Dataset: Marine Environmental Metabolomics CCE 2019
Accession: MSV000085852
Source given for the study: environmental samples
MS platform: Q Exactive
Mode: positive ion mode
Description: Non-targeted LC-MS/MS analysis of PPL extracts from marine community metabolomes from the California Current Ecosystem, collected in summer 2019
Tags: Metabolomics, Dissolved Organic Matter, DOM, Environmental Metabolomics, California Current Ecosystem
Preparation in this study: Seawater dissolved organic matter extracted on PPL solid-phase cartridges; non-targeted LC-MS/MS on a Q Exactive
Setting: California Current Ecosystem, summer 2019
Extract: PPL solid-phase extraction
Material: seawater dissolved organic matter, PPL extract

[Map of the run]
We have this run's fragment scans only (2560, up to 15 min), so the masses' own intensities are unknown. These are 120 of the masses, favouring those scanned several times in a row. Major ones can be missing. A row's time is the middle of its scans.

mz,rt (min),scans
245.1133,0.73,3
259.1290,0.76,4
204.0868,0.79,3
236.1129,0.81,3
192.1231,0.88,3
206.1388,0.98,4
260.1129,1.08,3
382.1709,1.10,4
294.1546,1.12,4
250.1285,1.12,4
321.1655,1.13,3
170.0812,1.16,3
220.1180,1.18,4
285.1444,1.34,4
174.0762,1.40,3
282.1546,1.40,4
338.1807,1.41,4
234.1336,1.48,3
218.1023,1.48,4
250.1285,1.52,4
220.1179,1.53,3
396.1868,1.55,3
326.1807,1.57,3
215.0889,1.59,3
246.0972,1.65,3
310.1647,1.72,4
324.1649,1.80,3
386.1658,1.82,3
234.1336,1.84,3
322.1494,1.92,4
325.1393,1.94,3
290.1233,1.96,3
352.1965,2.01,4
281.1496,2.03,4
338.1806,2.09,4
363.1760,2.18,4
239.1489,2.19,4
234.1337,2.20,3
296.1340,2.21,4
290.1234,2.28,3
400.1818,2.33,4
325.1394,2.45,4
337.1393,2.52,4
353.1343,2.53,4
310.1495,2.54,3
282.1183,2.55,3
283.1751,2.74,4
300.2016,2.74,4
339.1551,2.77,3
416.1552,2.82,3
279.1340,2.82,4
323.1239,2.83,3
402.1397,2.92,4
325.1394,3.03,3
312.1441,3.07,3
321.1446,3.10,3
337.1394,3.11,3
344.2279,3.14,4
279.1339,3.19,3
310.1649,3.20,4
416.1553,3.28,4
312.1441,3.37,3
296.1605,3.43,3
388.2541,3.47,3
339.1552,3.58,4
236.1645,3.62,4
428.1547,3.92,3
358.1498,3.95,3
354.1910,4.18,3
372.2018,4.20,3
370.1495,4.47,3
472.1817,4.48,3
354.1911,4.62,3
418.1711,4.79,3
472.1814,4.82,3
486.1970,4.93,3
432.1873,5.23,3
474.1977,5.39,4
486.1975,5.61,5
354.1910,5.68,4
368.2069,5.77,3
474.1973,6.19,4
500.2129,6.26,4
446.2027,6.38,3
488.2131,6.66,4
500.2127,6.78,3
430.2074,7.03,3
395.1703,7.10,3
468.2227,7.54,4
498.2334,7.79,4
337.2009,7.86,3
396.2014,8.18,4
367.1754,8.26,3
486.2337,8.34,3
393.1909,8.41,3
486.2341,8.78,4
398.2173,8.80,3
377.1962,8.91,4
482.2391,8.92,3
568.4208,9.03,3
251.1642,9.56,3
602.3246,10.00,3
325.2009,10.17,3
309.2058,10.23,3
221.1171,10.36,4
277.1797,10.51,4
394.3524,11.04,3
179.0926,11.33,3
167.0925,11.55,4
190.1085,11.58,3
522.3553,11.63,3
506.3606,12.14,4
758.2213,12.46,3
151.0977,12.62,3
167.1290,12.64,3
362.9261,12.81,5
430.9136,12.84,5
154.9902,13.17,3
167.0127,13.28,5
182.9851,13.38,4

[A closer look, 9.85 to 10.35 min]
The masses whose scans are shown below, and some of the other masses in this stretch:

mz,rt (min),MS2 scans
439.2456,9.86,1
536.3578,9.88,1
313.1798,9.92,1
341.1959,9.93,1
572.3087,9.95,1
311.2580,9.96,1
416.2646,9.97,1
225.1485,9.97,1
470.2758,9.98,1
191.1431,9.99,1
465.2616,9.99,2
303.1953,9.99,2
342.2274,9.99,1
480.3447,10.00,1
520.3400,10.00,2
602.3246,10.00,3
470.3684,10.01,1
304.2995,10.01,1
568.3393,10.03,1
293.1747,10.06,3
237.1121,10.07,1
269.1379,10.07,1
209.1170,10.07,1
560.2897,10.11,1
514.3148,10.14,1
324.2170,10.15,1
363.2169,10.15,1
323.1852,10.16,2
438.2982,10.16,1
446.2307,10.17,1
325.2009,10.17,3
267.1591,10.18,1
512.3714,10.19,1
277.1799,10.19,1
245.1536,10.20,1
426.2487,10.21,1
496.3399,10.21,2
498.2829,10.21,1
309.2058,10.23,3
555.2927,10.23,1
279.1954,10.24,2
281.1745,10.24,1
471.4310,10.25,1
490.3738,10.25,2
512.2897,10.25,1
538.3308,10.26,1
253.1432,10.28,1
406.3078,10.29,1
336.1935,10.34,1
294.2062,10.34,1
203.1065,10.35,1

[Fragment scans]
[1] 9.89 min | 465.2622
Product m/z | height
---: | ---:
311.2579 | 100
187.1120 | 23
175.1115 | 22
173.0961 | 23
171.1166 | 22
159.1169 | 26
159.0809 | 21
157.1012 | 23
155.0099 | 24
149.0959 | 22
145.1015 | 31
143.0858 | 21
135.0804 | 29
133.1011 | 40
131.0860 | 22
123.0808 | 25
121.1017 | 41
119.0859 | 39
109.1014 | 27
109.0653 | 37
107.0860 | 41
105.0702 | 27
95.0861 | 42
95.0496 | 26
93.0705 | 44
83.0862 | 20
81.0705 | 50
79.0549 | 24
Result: Tentative composition C22H42O8P+. This scan alone may not settle the call. Estimated probability 0.75.
Peak formulas, by exact mass: m/z 79.0549 C6H7+; m/z 81.0705 C6H9+; m/z 83.0862 C6H11+; m/z 93.0705 C7H9+; m/z 95.0496 C6H7O+; m/z 95.0861 C7H11+; m/z 105.0702 C8H9+; m/z 107.0860 C8H11+; m/z 109.0653 C7H9O+; m/z 109.1014 C8H13+; m/z 119.0859 C9H11+; m/z 121.1017 C9H13+; m/z 123.0808 C8H11O+; m/z 131.0860 C10H11+; m/z 133.1011 C10H13+; m/z 135.0804 C9H11O+; m/z 143.0858 C11H11+; m/z 145.1015 C11H13+; m/z 149.0959 C10H13O+; m/z 155.0099 C3H8O5P+; m/z 157.1012 C12H13+; m/z 159.0809 C11H11O+; m/z 159.1169 C12H15+; m/z 171.1166 C13H15+; m/z 173.0961 C12H13O+; m/z 175.1115 C12H15O+; m/z 187.1120 C13H15O+; m/z 311.2579 C19H35O3+ loss of C3H7O5P

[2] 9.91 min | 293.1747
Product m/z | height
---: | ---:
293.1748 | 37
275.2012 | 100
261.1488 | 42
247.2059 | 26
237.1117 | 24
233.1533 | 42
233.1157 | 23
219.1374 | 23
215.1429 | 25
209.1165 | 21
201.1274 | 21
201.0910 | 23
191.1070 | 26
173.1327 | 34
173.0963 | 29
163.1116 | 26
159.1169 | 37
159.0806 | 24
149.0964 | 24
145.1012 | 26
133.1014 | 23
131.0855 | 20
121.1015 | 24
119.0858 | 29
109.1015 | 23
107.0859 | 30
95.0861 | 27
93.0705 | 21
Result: Composition C17H25O4+; not identified further. Estimated probability 1.00.
Peak formulas, by exact mass: m/z 93.0705 C7H9+; m/z 95.0861 C7H11+ loss of C10H14O4; m/z 107.0859 C8H11+ loss of C9H14O4; m/z 109.1015 C8H13+ loss of C9H12O4; m/z 119.0858 C9H11+ loss of C8H14O4; m/z 121.1015 C9H13+ loss of C8H12O4; m/z 131.0855 C10H11+ loss of C7H14O4; m/z 133.1014 C10H13+ loss of C7H12O4; m/z 145.1012 C11H13+ loss of C6H12O4; m/z 149.0964 C10H13O+ loss of C7H12O3; m/z 159.0806 C11H11O+ loss of C6H14O3; m/z 159.1169 C12H15+ loss of C5H10O4; m/z 163.1116 C11H15O+ loss of C6H10O3; m/z 173.0963 C12H13O+ loss of C5H12O3; m/z 173.1327 C13H17+ loss of C4H8O4; m/z 191.1070 C12H15O2+ loss of C5H10O2; m/z 201.1274 C14H17O+ loss of C3H8O3; m/z 215.1429 C15H19O+ loss of C2H6O3; m/z 233.1533 C15H21O2+ loss of C2H4O2; m/z 261.1488 C16H21O3+ loss of CH4O; m/z 293.1748 C17H25O4+ (precursor)

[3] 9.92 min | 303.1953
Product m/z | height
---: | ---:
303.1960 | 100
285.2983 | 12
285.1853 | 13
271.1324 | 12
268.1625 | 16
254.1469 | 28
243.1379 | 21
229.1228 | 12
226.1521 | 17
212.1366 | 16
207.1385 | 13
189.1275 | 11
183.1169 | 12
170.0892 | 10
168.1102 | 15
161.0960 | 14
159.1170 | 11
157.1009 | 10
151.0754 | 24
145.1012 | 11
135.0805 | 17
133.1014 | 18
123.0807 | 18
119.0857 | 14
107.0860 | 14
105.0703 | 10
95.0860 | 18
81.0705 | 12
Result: Tentative composition C19H27O3+. Estimated probability 0.72.
Peak formulas, by exact mass: m/z 81.0705 C6H9+; m/z 95.0860 C7H11+; m/z 105.0703 C8H9+ loss of C11H18O3; m/z 107.0860 C8H11+ loss of C11H16O3; m/z 119.0857 C9H11+ loss of C10H16O3; m/z 123.0807 C8H11O+ loss of C11H16O2; m/z 133.1014 C10H13+ loss of C9H14O3; m/z 135.0805 C9H11O+ loss of C10H16O2; m/z 145.1012 C11H13+ loss of C8H14O3; m/z 151.0754 C9H11O2+ loss of C10H16O; m/z 157.1009 C12H13+ loss of C7H14O3; m/z 159.1170 C12H15+ loss of C7H12O3; m/z 161.0960 C11H13O+ loss of C8H14O2; m/z 183.1169 C14H15+ loss of C5H12O3; m/z 189.1275 C13H17O+ loss of C6H10O2; m/z 207.1385 C13H19O2+ loss of C6H8O; m/z 229.1228 C15H17O2+ loss of C4H10O; m/z 243.1379 C16H19O2+ loss of C3H8O; m/z 285.1853 C19H25O2+ loss of H2O; m/z 303.1960 C19H27O3+ (precursor)

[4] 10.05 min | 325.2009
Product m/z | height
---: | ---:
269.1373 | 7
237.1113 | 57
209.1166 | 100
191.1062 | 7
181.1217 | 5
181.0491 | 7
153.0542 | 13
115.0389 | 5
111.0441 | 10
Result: Composition C18H29O5+; not identified further. This scan alone may not settle the call.

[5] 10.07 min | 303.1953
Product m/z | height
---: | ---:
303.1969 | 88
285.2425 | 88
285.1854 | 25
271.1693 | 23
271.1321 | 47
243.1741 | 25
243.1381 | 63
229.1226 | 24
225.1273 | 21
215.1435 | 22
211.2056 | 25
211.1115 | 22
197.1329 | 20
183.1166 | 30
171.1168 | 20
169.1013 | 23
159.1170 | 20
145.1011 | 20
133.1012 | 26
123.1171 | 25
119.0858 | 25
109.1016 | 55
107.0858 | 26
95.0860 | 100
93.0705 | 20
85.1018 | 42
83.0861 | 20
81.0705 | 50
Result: Composition C19H27O3+; not identified further. Estimated probability 1.00.
Peak formulas, by exact mass: m/z 81.0705 C6H9+; m/z 83.0861 C6H11+; m/z 85.1018 C6H13+; m/z 93.0705 C7H9+; m/z 95.0860 C7H11+; m/z 107.0858 C8H11+ loss of C11H16O3; m/z 109.1016 C8H13+ loss of C11H14O3; m/z 119.0858 C9H11+ loss of C10H16O3; m/z 123.1171 C9H15+ loss of C10H12O3; m/z 133.1012 C10H13+ loss of C9H14O3; m/z 145.1011 C11H13+ loss of C8H14O3; m/z 159.1170 C12H15+ loss of C7H12O3; m/z 169.1013 C13H13+ loss of C6H14O3; m/z 171.1168 C13H15+ loss of C6H12O3; m/z 183.1166 C14H15+ loss of C5H12O3; m/z 197.1329 C15H17+ loss of C4H10O3; m/z 215.1435 C15H19O+ loss of C4H8O2; m/z 225.1273 C16H17O+; m/z 229.1226 C15H17O2+ loss of C4H10O; m/z 243.1381 C16H19O2+ loss of C3H8O; m/z 243.1741 C17H23O+ loss of C2H4O2; m/z 271.1693 C18H23O2+ loss of CH4O; m/z 285.1854 C19H25O2+ loss of H2O; m/z 303.1969 C19H27O3+ (precursor)

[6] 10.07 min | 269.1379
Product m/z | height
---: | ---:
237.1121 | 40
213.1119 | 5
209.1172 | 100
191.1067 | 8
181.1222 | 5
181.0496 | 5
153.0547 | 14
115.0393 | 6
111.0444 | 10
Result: Composition C14H21O5+; not identified further. Estimated probability 1.00.
Peak formulas, by exact mass: m/z 111.0444 C6H7O2+ loss of C8H14O3; m/z 115.0393 C5H7O3+ loss of C9H14O2; m/z 153.0547 C8H9O3+ loss of C6H12O2; m/z 181.0496 C9H9O4+ loss of C5H12O; m/z 181.1222 C11H17O2+ loss of C3H4O3; m/z 191.1067 C12H15O2+ loss of C2H6O3; m/z 209.1172 C12H17O3+ loss of C2H4O2; m/z 213.1119 C11H17O4+ loss of C3H4O; m/z 237.1121 C13H17O4+ loss of CH4O

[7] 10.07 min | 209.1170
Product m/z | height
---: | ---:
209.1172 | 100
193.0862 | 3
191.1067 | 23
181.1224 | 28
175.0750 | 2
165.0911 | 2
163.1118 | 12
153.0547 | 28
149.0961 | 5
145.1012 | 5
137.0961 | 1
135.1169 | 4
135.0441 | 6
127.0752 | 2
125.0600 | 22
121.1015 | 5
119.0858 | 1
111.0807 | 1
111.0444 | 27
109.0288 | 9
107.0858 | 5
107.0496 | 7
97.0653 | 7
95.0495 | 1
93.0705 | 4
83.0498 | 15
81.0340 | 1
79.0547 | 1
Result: Composition C12H17O3+; not identified further. Estimated probability 1.00.
Peak formulas, by exact mass: m/z 79.0547 C6H7+ loss of C6H10O3; m/z 81.0340 C5H5O+ loss of C7H12O2; m/z 83.0498 C5H7O+ loss of C7H10O2; m/z 93.0705 C7H9+ loss of C5H8O3; m/z 95.0495 C6H7O+ loss of C6H10O2; m/z 97.0653 C6H9O+ loss of C6H8O2; m/z 107.0496 C7H7O+ loss of C5H10O2; m/z 107.0858 C8H11+ loss of C4H6O3; m/z 109.0288 C6H5O2+ loss of C6H12O; m/z 111.0444 C6H7O2+ loss of C6H10O; m/z 111.0807 C7H11O+ loss of C5H6O2; m/z 119.0858 C9H11+ loss of C3H6O3; m/z 121.1015 C9H13+ loss of C3H4O3; m/z 125.0600 C7H9O2+ loss of C5H8O; m/z 127.0752 C7H11O2+ loss of C5H6O; m/z 135.0441 C8H7O2+ loss of C4H10O; m/z 135.1169 C10H15+ loss of C2H2O3; m/z 137.0961 C9H13O+ loss of C3H4O2; m/z 145.1012 C11H13+ loss of CH2O2 + H2O; m/z 149.0961 C10H13O+ loss of C2H4O2; m/z 153.0547 C8H9O3+ loss of C4H8; m/z 163.1118 C11H15O+ loss of CH2O2; m/z 165.0911 C10H13O2+ loss of C2H4O; m/z 175.0750 C11H11O2+; m/z 181.1224 C11H17O2+ loss of CO; m/z 191.1067 C12H15O2+ loss of H2O; m/z 193.0862 C11H13O3+ loss of CH4; m/z 209.1172 C12H17O3+ (precursor)

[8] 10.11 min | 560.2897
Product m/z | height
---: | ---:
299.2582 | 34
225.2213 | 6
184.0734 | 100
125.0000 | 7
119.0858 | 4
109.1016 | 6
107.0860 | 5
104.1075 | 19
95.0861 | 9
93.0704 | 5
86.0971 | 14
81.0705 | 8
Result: Small ions: 109.1016 C8H13+, 107.0860 C8H11+, 104.1075 C5H14NO+, 95.0861 C7H11+, 93.0704 C7H9+, 86.0971 C5H12N+, 81.0705 C6H9+.

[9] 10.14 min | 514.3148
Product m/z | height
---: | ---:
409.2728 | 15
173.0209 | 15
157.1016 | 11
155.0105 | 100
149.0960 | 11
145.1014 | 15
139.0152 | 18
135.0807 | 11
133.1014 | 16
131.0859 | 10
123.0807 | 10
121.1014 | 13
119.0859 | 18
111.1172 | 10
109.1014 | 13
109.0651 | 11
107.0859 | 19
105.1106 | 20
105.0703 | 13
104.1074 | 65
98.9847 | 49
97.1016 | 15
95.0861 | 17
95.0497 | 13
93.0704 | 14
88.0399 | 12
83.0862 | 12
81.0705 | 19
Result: Ion C23H49NO9P+, likely [M+H]+ of C23H48NO9P; structure open. Estimated probability 0.96. Likely class: Glycerophospholipids.
Peak formulas, by exact mass: m/z 81.0705 C6H9+; m/z 83.0862 C6H11+; m/z 88.0399 C3H6NO2+; m/z 93.0704 C7H9+; m/z 95.0497 C6H7O+; m/z 95.0861 C7H11+; m/z 97.1016 C7H13+; m/z 98.9847 H4O4P+; m/z 104.1074 C5H14NO+; m/z 105.0703 C8H9+; m/z 107.0859 C8H11+; m/z 109.0651 C7H9O+; m/z 109.1014 C8H13+; m/z 111.1172 C8H15+; m/z 119.0859 C9H11+; m/z 121.1014 C9H13+; m/z 123.0807 C8H11O+; m/z 131.0859 C10H11+; m/z 133.1014 C10H13+; m/z 135.0807 C9H11O+; m/z 139.0152 C3H8O4P+; m/z 145.1014 C11H13+; m/z 149.0960 C10H13O+; m/z 155.0105 C3H8O5P+; m/z 157.1016 C12H13+; m/z 173.0209 C3H10O6P+; m/z 409.2728 C20H42O6P+ loss of C3H7NO3

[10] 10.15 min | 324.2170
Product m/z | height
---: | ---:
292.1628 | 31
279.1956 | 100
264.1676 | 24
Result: Composition C18H30NO4+; not identified further. Estimated probability 0.99.
Peak formulas, by exact mass: m/z 279.1956 C17H27O3+ loss of CH3NO

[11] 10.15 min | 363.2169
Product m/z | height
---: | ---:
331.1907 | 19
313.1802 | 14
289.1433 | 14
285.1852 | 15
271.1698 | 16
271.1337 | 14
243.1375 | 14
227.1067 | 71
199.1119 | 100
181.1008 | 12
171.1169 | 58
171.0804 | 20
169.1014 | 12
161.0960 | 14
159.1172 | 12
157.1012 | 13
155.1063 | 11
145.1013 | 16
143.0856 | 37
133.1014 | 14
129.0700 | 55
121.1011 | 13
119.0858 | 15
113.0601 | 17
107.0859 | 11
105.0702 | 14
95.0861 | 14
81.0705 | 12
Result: Composition C21H31O5+; not identified further. Estimated probability 0.99.
Peak formulas, by exact mass: m/z 81.0705 C6H9+; m/z 95.0861 C7H11+; m/z 105.0702 C8H9+; m/z 107.0859 C8H11+; m/z 113.0601 C6H9O2+; m/z 119.0858 C9H11+; m/z 121.1011 C9H13+; m/z 129.0700 C10H9+; m/z 133.1014 C10H13+; m/z 143.0856 C11H11+; m/z 145.1013 C11H13+; m/z 155.1063 C9H15O2+; m/z 157.1012 C12H13+; m/z 159.1172 C12H15+; m/z 161.0960 C11H13O+; m/z 169.1014 C13H13+ loss of C8H18O5; m/z 171.0804 C12H11O+ loss of C9H20O4; m/z 171.1169 C13H15+ loss of C8H16O5; m/z 181.1008 C14H13+; m/z 199.1119 C14H15O+ loss of C7H16O4; m/z 271.1698 C18H23O2+ loss of C3H8O3; m/z 285.1852 C19H25O2+ loss of C2H6O3; m/z 289.1433 C17H21O4+ loss of C4H10O; m/z 313.1802 C20H25O3+; m/z 331.1907 C20H27O4+ loss of CH4O

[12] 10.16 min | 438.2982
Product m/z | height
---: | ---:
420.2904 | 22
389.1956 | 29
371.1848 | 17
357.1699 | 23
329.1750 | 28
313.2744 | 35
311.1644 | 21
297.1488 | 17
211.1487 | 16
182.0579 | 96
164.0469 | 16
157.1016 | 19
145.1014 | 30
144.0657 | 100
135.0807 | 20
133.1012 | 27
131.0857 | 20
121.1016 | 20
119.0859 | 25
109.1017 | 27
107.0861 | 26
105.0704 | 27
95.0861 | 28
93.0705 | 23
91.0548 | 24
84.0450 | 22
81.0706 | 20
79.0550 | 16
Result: Ion C21H45NO6P+, likely [M+H]+ of C21H44NO6P; structure open. This scan alone may not settle the call. Estimated probability 0.88.
Peak formulas, by exact mass: m/z 79.0550 C6H7+; m/z 81.0706 C6H9+; m/z 84.0450 C4H6NO+; m/z 91.0548 C7H7+; m/z 93.0705 C7H9+; m/z 95.0861 C7H11+; m/z 105.0704 C8H9+; m/z 107.0861 C8H11+; m/z 109.1017 C8H13+; m/z 119.0859 C9H11+; m/z 121.1016 C9H13+; m/z 131.0857 C10H11+; m/z 133.1012 C10H13+; m/z 135.0807 C9H11O+; m/z 144.0657 C6H10NO3+; m/z 145.1014 C11H13+; m/z 157.1016 C12H13+; m/z 164.0469 C5H11NO3P+; m/z 182.0579 C5H13NO4P+; m/z 211.1487 C16H19+; m/z 313.2744 C19H37O3+ loss of C2H8NO3P; m/z 420.2904 C21H43NO5P+ loss of H2O

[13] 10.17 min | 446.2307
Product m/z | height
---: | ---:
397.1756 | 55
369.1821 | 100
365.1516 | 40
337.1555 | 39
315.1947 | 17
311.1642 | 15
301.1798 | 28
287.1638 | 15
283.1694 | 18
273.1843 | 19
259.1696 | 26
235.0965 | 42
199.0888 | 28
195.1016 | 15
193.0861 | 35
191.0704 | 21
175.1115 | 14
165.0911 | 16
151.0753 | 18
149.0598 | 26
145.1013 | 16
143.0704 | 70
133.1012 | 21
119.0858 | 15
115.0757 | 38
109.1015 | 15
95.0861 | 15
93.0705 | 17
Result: Small ions: 145.1013 C11H13+, 143.0704 C7H11O3+, 133.1012 C10H13+, 119.0858 C9H11+, 115.0757 C6H11O2+, 109.1015 C8H13+, 95.0861 C7H11+, 93.0705 C7H9+.

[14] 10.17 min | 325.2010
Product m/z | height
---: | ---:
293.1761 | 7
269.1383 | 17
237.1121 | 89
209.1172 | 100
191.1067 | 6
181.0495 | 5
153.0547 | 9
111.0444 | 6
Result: Ion C18H29O5+, likely [M+H]+ of C18H28O5; structure open. Estimated probability 0.84.
Peak formulas, by exact mass: m/z 111.0444 C6H7O2+; m/z 153.0547 C8H9O3+ loss of C10H20O2; m/z 181.0495 C9H9O4+ loss of C9H20O; m/z 191.1067 C12H15O2+ loss of C6H14O3; m/z 209.1172 C12H17O3+ loss of C6H12O2; m/z 237.1121 C13H17O4+ loss of C5H12O; m/z 269.1383 C14H21O5+ loss of C4H8; m/z 293.1761 C17H25O4+ loss of CH4O

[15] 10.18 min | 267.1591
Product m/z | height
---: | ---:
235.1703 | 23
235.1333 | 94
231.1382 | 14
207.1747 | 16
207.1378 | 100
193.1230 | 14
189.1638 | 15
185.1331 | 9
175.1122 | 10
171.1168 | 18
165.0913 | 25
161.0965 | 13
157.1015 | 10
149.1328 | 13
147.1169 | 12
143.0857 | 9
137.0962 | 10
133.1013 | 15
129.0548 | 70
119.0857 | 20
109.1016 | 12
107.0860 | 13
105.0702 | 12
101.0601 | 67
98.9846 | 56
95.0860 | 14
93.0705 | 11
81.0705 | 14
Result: Ion C15H23O4+, likely [M+H]+ of C15H22O4; structure open. Estimated probability 0.89.
Peak formulas, by exact mass: m/z 81.0705 C6H9+ loss of C9H14O4; m/z 93.0705 C7H9+ loss of C8H14O4; m/z 95.0860 C7H11+ loss of C8H12O4; m/z 101.0601 C5H9O2+ loss of C10H14O2; m/z 105.0702 C8H9+ loss of C7H14O4; m/z 107.0860 C8H11+ loss of C7H12O4; m/z 109.1016 C8H13+ loss of C7H10O4; m/z 119.0857 C9H11+ loss of C6H12O4; m/z 129.0548 C6H9O3+ loss of C9H14O; m/z 133.1013 C10H13+ loss of C5H10O4; m/z 137.0962 C9H13O+ loss of C6H10O3; m/z 143.0857 C11H11+; m/z 147.1169 C11H15+ loss of C4H8O4; m/z 149.1328 C11H17+ loss of C4H6O4; m/z 157.1015 C12H13+; m/z 161.0965 C11H13O+ loss of C4H10O3; m/z 165.0913 C10H13O2+ loss of C5H10O2; m/z 171.1168 C13H15+; m/z 175.1122 C12H15O+ loss of C3H8O3; m/z 185.1331 C14H17+; m/z 189.1638 C14H21+ loss of CH2O4; m/z 193.1230 C12H17O2+ loss of C3H6O2; m/z 207.1378 C13H19O2+ loss of C2H4O2; m/z 231.1382 C15H19O2+ loss of 2 H2O; m/z 235.1333 C14H19O3+ loss of CH4O

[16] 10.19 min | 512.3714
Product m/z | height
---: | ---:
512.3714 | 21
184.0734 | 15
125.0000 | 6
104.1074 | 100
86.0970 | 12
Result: Composition C25H55NO7P+; not identified further. Estimated probability 0.99. Likely class: Glycerophospholipids.
Peak formulas, by exact mass: m/z 86.0970 C5H12N+; m/z 104.1074 C5H14NO+; m/z 125.0000 C2H6O4P+; m/z 184.0734 C5H15NO4P+; m/z 512.3714 C25H55NO7P+ (precursor)

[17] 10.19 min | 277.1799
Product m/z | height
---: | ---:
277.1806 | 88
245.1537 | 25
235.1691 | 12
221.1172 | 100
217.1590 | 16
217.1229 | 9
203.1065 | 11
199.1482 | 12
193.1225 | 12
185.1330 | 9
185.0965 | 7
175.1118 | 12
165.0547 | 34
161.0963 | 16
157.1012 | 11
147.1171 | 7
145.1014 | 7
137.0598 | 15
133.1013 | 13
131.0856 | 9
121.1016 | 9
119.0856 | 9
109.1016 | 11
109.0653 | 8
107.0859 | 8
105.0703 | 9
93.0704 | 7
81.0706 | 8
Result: Composition C17H25O3+; not identified further. Estimated probability 0.99.
Peak formulas, by exact mass: m/z 81.0706 C6H9+ loss of C11H16O3; m/z 93.0704 C7H9+ loss of C10H16O3; m/z 105.0703 C8H9+ loss of C9H16O3; m/z 107.0859 C8H11+ loss of C9H14O3; m/z 109.0653 C7H9O+ loss of C10H16O2; m/z 109.1016 C8H13+ loss of C9H12O3; m/z 119.0856 C9H11+ loss of C8H14O3; m/z 121.1016 C9H13+ loss of C8H12O3; m/z 131.0856 C10H11+ loss of C7H14O3; m/z 133.1013 C10H13+ loss of C7H12O3; m/z 137.0598 C8H9O2+ loss of C9H16O; m/z 145.1014 C11H13+ loss of C6H12O3; m/z 147.1171 C11H15+ loss of C6H10O3; m/z 157.1012 C12H13+ loss of C5H12O3; m/z 161.0963 C11H13O+ loss of C6H12O2; m/z 165.0547 C9H9O3+ loss of C8H16; m/z 175.1118 C12H15O+ loss of C5H10O2; m/z 185.1330 C14H17+ loss of C3H8O3; m/z 193.1225 C12H17O2+ loss of C5H8O; m/z 199.1482 C15H19+ loss of C2H6O3; m/z 203.1065 C13H15O2+ loss of C4H10O; m/z 217.1229 C14H17O2+ loss of C3H8O; m/z 217.1590 C15H21O+ loss of C2H4O2; m/z 221.1172 C13H17O3+ loss of C4H8; m/z 235.1691 C15H23O2+ loss of C2H2O; m/z 245.1537 C16H21O2+ loss of CH4O; m/z 277.1806 C17H25O3+ (precursor)

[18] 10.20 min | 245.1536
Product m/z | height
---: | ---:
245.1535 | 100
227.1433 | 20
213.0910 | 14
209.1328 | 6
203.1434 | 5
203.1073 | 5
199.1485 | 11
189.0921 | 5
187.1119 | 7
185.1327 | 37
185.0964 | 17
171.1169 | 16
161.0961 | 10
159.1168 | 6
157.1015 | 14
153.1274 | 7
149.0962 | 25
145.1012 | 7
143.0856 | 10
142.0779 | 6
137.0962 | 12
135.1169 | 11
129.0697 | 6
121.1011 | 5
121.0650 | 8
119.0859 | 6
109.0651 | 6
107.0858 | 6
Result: Composition C16H21O2+; not identified further. Estimated probability 1.00.
Peak formulas, by exact mass: m/z 107.0858 C8H11+ loss of C8H10O2; m/z 109.0651 C7H9O+ loss of C9H12O; m/z 119.0859 C9H11+ loss of C7H10O2; m/z 121.0650 C8H9O+ loss of C8H12O; m/z 121.1011 C9H13+ loss of C7H8O2; m/z 129.0697 C10H9+ loss of C6H12O2; m/z 135.1169 C10H15+ loss of C6H6O2; m/z 137.0962 C9H13O+ loss of C7H8O; m/z 142.0779 C11H10+•; m/z 143.0856 C11H11+ loss of C5H10O2; m/z 145.1012 C11H13+ loss of C5H8O2; m/z 149.0962 C10H13O+ loss of C6H8O; m/z 153.1274 C10H17O+ loss of C6H4O; m/z 157.1015 C12H13+ loss of C4H8O2; m/z 159.1168 C12H15+ loss of C4H6O2; m/z 161.0961 C11H13O+ loss of C5H8O; m/z 171.1169 C13H15+ loss of C3H6O2; m/z 185.0964 C13H13O+ loss of C3H8O; m/z 185.1327 C14H17+ loss of C2H4O2; m/z 187.1119 C13H15O+ loss of C3H6O; m/z 189.0921 C12H13O2+ loss of C4H8; m/z 199.1485 C15H19+ loss of CH2O2; m/z 203.1073 C13H15O2+ loss of C3H6; m/z 203.1434 C14H19O+ loss of C2H2O; m/z 209.1328 C16H17+ loss of 2 H2O; m/z 227.1433 C16H19O+ loss of H2O; m/z 245.1535 C16H21O2+ (precursor)

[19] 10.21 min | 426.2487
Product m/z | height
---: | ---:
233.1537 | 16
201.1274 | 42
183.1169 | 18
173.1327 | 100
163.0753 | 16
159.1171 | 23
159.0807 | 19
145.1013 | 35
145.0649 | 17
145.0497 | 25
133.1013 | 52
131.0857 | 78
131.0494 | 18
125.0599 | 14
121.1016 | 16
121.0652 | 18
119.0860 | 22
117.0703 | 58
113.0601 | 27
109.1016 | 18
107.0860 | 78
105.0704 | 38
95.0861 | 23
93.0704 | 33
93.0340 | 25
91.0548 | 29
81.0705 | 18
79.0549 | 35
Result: Ion C22H36NO7+, likely [M+NH4]+ of C22H32O7; structure open. Estimated probability 0.99.
Peak formulas, by exact mass: m/z 79.0549 C6H7+; m/z 81.0705 C6H9+; m/z 91.0548 C7H7+; m/z 93.0340 C6H5O+; m/z 93.0704 C7H9+; m/z 95.0861 C7H11+; m/z 105.0704 C8H9+; m/z 107.0860 C8H11+; m/z 109.1016 C8H13+; m/z 113.0601 C6H9O2+; m/z 117.0703 C9H9+; m/z 119.0860 C9H11+; m/z 121.0652 C8H9O+; m/z 121.1016 C9H13+; m/z 125.0599 C7H9O2+; m/z 131.0494 C9H7O+; m/z 131.0857 C10H11+; m/z 133.1013 C10H13+; m/z 145.0497 C6H9O4+; m/z 145.0649 C10H9O+; m/z 145.1013 C11H13+; m/z 159.0807 C11H11O+; m/z 159.1171 C12H15+; m/z 163.0753 C10H11O2+; m/z 173.1327 C13H17+; m/z 183.1169 C14H15+; m/z 201.1274 C14H17O+; m/z 233.1537 C15H21O2+ loss of C7H15NO5

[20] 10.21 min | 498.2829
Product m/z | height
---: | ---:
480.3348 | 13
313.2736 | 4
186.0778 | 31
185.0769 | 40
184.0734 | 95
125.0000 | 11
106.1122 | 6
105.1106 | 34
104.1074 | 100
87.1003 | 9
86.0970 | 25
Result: Tentatively the lipid LPS 16:0 (C22H44NO9P, [M+H]+). This scan alone may not settle the call. Estimated probability 0.52.
Peak formulas, by exact mass: m/z 86.0970 C5H12N+; m/z 104.1074 C5H14NO+; m/z 125.0000 C2H6O4P+; m/z 184.0734 C5H15NO4P+; m/z 313.2736 C19H37O3+ loss of C3H8NO6P

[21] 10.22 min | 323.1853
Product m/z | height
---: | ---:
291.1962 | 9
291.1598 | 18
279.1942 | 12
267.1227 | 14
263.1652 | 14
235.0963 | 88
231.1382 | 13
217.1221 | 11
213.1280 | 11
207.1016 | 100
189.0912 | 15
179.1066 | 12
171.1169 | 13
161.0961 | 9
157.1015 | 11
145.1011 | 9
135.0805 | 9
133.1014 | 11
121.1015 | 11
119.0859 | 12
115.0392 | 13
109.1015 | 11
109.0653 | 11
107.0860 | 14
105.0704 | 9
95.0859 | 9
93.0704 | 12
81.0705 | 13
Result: Ion C18H27O5+, likely [M+H]+ of C18H26O5; structure open. Estimated probability 0.84.
Peak formulas, by exact mass: m/z 81.0705 C6H9+; m/z 93.0704 C7H9+; m/z 95.0859 C7H11+; m/z 105.0704 C8H9+; m/z 107.0860 C8H11+; m/z 109.0653 C7H9O+; m/z 109.1015 C8H13+; m/z 115.0392 C5H7O3+; m/z 119.0859 C9H11+; m/z 121.1015 C9H13+; m/z 133.1014 C10H13+ loss of C8H14O5; m/z 135.0805 C9H11O+ loss of C9H16O4; m/z 145.1011 C11H13+ loss of C7H14O5; m/z 157.1015 C12H13+ loss of C6H14O5; m/z 161.0961 C11H13O+ loss of C7H14O4; m/z 171.1169 C13H15+ loss of C5H12O5; m/z 179.1066 C11H15O2+ loss of C7H12O3; m/z 189.0912 C12H13O2+ loss of C6H14O3; m/z 207.1016 C12H15O3+ loss of C6H12O2; m/z 213.1280 C15H17O+; m/z 217.1221 C14H17O2+ loss of C4H10O3; m/z 231.1382 C15H19O2+ loss of C3H8O3; m/z 235.0963 C13H15O4+ loss of C5H12O; m/z 263.1652 C16H23O3+ loss of C2H4O2; m/z 267.1227 C14H19O5+ loss of C4H8; m/z 291.1598 C17H23O4+ loss of CH4O

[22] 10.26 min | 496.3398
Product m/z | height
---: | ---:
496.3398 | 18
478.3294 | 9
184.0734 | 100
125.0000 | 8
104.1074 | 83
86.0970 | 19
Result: Lipid: LPC 16:0 (C24H50NO7P, [M+H]+). Branching and the place of the chain on the backbone are not determined.
Peak formulas, by exact mass: m/z 86.0970 C5H12N+; m/z 104.1074 C5H14NO+; m/z 125.0000 C2H6O4P+; m/z 184.0734 C5H15NO4P+; m/z 478.3294 C24H49NO6P+ loss of H2O; m/z 496.3398 C24H51NO7P+ (precursor)

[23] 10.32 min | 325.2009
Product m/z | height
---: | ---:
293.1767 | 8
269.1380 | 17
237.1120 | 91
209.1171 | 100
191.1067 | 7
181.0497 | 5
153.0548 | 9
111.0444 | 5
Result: Ion C18H29O5+, likely [M+H]+ of C18H28O5; structure open. Estimated probability 0.82.
Peak formulas, by exact mass: m/z 111.0444 C6H7O2+; m/z 153.0548 C8H9O3+ loss of C10H20O2; m/z 181.0497 C9H9O4+ loss of C9H20O; m/z 191.1067 C12H15O2+ loss of C6H14O3; m/z 209.1171 C12H17O3+ loss of C6H12O2; m/z 237.1120 C13H17O4+ loss of C5H12O; m/z 269.1380 C14H21O5+ loss of C4H8; m/z 293.1767 C17H25O4+ loss of CH4O

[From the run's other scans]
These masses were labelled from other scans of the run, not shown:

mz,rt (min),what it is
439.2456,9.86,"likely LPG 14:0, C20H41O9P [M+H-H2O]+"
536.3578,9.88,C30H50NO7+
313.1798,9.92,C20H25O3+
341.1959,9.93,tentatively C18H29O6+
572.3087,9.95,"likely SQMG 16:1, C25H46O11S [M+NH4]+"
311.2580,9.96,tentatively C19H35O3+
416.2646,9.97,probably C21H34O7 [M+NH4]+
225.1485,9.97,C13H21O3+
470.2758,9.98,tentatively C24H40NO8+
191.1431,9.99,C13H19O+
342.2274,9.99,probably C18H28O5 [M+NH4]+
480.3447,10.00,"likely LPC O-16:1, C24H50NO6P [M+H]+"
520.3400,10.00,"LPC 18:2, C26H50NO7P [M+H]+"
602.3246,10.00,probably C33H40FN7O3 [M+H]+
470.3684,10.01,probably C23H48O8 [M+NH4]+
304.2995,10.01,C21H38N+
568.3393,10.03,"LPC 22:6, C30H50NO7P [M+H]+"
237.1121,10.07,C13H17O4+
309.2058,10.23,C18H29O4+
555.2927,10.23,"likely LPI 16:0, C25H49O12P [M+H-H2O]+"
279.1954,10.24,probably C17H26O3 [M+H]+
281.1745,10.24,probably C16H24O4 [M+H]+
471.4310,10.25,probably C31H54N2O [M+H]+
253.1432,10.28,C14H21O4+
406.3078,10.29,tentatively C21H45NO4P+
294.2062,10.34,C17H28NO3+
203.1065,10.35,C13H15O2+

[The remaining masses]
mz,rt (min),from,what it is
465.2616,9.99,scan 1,tentatively C22H42O8P+
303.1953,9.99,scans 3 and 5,tentatively C19H27O3+
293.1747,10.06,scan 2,C17H25O4+
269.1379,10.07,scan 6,C14H21O5+
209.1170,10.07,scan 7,C12H17O3+
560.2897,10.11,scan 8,unassigned
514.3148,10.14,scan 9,probably C23H48NO9P [M+H]+
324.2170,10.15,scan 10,C18H30NO4+
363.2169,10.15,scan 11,C21H31O5+
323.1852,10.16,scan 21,probably C18H26O5 [M+H]+
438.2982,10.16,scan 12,probably C21H44NO6P [M+H]+
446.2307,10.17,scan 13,unassigned
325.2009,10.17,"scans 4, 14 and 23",probably C18H28O5 [M+H]+
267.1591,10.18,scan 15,probably C15H22O4 [M+H]+
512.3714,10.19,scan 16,C25H55NO7P+
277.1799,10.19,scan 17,C17H25O3+
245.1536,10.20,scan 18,C16H21O2+
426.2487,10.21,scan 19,probably C22H32O7 [M+NH4]+
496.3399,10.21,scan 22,"LPC 16:0, C24H50NO7P [M+H]+"
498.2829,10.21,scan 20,"tentatively LPS 16:0, C22H44NO9P [M+H]+"
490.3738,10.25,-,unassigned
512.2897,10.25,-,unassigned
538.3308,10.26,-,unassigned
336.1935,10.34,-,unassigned